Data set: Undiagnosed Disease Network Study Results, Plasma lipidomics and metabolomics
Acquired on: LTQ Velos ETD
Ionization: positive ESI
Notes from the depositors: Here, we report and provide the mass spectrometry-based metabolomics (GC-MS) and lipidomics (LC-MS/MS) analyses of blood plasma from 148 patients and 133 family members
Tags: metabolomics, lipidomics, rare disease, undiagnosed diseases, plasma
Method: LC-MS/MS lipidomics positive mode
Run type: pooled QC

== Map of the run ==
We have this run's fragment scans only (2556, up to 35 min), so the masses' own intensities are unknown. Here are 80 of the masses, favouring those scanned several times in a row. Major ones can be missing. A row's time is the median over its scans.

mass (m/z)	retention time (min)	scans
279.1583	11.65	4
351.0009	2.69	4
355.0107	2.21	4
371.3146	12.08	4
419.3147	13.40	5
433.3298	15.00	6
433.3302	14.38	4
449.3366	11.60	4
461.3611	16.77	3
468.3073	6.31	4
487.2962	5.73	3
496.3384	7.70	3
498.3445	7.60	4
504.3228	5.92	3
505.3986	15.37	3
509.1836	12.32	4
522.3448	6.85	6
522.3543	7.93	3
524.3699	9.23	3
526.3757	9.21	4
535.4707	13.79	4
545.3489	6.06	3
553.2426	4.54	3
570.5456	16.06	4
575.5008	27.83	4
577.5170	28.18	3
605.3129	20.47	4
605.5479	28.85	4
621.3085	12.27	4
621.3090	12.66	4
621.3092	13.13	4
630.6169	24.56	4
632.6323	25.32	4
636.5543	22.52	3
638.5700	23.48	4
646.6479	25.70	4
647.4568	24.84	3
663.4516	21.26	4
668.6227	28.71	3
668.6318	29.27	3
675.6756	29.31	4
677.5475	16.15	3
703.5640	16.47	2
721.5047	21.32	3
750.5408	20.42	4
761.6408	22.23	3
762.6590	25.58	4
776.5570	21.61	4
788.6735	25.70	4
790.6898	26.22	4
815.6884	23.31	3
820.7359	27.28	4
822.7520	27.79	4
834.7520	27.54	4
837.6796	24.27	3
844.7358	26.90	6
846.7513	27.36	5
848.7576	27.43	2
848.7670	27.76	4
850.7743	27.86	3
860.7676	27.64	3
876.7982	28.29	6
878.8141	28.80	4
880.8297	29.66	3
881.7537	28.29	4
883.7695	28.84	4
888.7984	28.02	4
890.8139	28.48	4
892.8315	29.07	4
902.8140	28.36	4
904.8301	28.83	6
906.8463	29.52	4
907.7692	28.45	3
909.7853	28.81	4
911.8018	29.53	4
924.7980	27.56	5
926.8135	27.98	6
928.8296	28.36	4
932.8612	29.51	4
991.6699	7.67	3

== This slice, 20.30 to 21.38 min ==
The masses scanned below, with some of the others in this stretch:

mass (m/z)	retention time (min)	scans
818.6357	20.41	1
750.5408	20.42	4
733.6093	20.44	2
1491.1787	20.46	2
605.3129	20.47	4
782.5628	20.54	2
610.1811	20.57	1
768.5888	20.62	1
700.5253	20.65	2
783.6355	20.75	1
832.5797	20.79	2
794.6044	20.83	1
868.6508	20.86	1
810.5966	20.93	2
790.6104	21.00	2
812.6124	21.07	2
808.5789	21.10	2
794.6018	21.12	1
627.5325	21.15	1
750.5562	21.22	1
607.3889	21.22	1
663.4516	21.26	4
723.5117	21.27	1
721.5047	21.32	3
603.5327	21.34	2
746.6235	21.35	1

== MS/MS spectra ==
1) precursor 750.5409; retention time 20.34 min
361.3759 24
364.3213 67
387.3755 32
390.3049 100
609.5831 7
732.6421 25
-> Ion formula C43H77NO7P+; adduct and structure open. This scan alone may not settle the call. (p = 0.95).
Peaks:
  364.3213 = C23H42NO2+

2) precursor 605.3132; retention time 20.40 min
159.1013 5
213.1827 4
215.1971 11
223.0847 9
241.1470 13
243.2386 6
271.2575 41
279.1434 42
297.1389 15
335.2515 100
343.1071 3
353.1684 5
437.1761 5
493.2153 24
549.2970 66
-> Ion formula C33H51O6P2+; adduct and structure open. This scan alone may not settle the call.

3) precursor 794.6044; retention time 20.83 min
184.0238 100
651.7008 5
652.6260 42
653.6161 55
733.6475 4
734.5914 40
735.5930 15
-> Tentative composition C46H85NO7P+.

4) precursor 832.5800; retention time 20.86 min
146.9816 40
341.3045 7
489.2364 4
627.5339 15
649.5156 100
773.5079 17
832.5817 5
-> A weak lead: PC 38:4, C46H84NO8P, [M+Na]+. (p = 0.50).
Peaks:
  146.9816 = C2H5NaO4P+
  341.3045 = C21H41O3+
  489.2364 = C25H39NaO6P+
  627.5339 = C41H71O4+
  773.5079 = C43H75NaO8P+ (C3H9N lost)
  832.5817 = C46H84NNaO8P+ (precursor)

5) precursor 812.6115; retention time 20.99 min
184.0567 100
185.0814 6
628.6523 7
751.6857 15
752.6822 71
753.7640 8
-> Tentative composition C46H87NO8P+. This scan alone may not settle the call.

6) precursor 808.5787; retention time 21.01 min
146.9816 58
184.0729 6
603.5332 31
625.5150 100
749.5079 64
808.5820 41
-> Tentative composition C44H84NNaO8P+. (p = 0.64).
Peaks:
  146.9816 = C2H5NaO4P+
  749.5079 = C41H75NaO8P+ (C3H9N lost)
  808.5820 = C44H84NNaO8P+ (precursor)

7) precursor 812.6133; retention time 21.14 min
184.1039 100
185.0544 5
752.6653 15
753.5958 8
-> Tentative composition C46H87NO8P+. This scan alone may not settle the call. Much of the strong signal is not assigned to this ion.

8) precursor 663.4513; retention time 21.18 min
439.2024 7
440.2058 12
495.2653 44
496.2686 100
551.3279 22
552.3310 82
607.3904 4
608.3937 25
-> Likely Tris(2,4-di-tert-butylphenyl)phosphate, CC(C)(C)c1ccc(OP(=O)(Oc2ccc(C(C)(C)C)cc2C(C)(C)C)Oc2ccc(C(C)(C)C)cc2C(C)(C)C)c(C(C)(C)C)c1 (C42H63O4P, [M+H]+).

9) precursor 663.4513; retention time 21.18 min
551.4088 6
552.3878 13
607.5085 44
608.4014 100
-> Ion formula C42H64O4P+; adduct and structure open. This scan alone may not settle the call.

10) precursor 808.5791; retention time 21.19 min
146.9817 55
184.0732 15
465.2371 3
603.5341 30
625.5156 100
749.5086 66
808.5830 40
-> Tentative composition C44H84NNaO8P+. (p = 0.64).
Peaks:
  146.9817 = C2H5NaO4P+
  603.5341 = C39H71O4+
  749.5086 = C41H75NaO8P+ (C3H9N lost)
  808.5830 = C44H84NNaO8P+ (precursor)

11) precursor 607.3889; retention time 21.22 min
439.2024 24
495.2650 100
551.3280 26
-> Likely formula C38H55O4P ([M+H]+, ion C38H56O4P+). (p = 0.88).
Structure candidates for C38H55O4P [M+H]+, most likely first:
  CC(C)(C)c1ccc(OP(=O)(Oc2ccc(C(C)(C)C)cc2C(C)(C)C)Oc2ccc(C(C)(C)C)cc2C(C)(C)C)cc1 (in silico): 0.16
  (2-tert-butylphenyl) bis(2,4-ditert-butylphenyl) phosphate, CC(C)(C)c1ccc(OP(=O)(Oc2ccccc2C(C)(C)C)Oc2ccc(C(C)(C)C)cc2C(C)(C)C)c(C(C)(C)C)c1: 0.04
  other: 0.80
Peaks:
  439.2024 = C26H32O4P+
  495.2650 = C30H40O4P+
  551.3280 = C34H48O4P+ (C4H8 lost)

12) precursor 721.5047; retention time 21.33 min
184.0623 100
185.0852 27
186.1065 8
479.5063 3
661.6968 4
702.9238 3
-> Tentative composition C38H73O12+. This scan alone may not settle the call. Much of the strong signal is not assigned to this ion.

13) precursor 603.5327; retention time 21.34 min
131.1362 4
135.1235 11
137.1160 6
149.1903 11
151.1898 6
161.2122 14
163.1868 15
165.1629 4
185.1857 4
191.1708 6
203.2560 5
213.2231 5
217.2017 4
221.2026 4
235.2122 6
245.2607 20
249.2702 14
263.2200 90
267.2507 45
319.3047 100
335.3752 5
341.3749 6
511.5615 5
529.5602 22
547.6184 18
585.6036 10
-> Tentative composition C39H71O4+.

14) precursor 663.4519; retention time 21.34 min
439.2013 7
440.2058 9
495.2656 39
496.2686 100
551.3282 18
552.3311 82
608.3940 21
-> Likely Tris(2,4-di-tert-butylphenyl)phosphate, CC(C)(C)c1ccc(OP(=O)(Oc2ccc(C(C)(C)C)cc2C(C)(C)C)Oc2ccc(C(C)(C)C)cc2C(C)(C)C)c(C(C)(C)C)c1 (C42H63O4P, [M+H]+).

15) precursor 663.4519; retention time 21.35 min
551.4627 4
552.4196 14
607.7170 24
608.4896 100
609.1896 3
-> Ion formula C42H64O4P+; adduct and structure open. This scan alone may not settle the call. Much of the strong signal is not assigned to this ion.

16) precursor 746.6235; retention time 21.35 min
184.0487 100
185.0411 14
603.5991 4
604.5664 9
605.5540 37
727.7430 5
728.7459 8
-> Tentative composition C42H86N2O6P+. The selected precursor is its M+1 isotope peak. (p = 0.51)

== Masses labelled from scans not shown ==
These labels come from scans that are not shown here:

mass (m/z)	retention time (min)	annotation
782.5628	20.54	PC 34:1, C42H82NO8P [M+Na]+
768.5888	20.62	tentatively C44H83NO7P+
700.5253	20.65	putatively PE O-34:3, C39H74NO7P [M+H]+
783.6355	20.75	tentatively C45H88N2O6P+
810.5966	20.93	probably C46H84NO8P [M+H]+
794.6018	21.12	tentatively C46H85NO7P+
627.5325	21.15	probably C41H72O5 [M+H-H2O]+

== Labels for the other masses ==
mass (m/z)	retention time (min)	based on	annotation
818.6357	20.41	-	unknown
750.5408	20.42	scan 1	probably C43H77NO7P+
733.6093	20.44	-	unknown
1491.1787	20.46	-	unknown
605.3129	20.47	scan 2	probably C33H51O6P2+
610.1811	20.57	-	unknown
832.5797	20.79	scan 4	tentatively PC 38:4, C46H84NO8P [M+Na]+
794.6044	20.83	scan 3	tentatively C46H85NO7P+
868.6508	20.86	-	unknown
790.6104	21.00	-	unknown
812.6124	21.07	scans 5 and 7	tentatively C46H87NO8P+
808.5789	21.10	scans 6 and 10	tentatively C44H84NNaO8P+
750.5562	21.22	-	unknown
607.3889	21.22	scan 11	probably C38H55O4P [M+H]+
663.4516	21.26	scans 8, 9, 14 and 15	likely Tris(2,4-di-tert-butylphenyl)phosphate, C42H63O4P [M+H]+, usually a lab contaminant
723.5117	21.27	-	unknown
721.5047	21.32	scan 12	tentatively C38H73O12+ (the spectrum may be mixed)
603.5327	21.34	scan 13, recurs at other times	tentatively C39H71O4+ (perhaps background, or a peak's tail)
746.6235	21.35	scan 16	perhaps an isotope peak of C42H86N2O6P+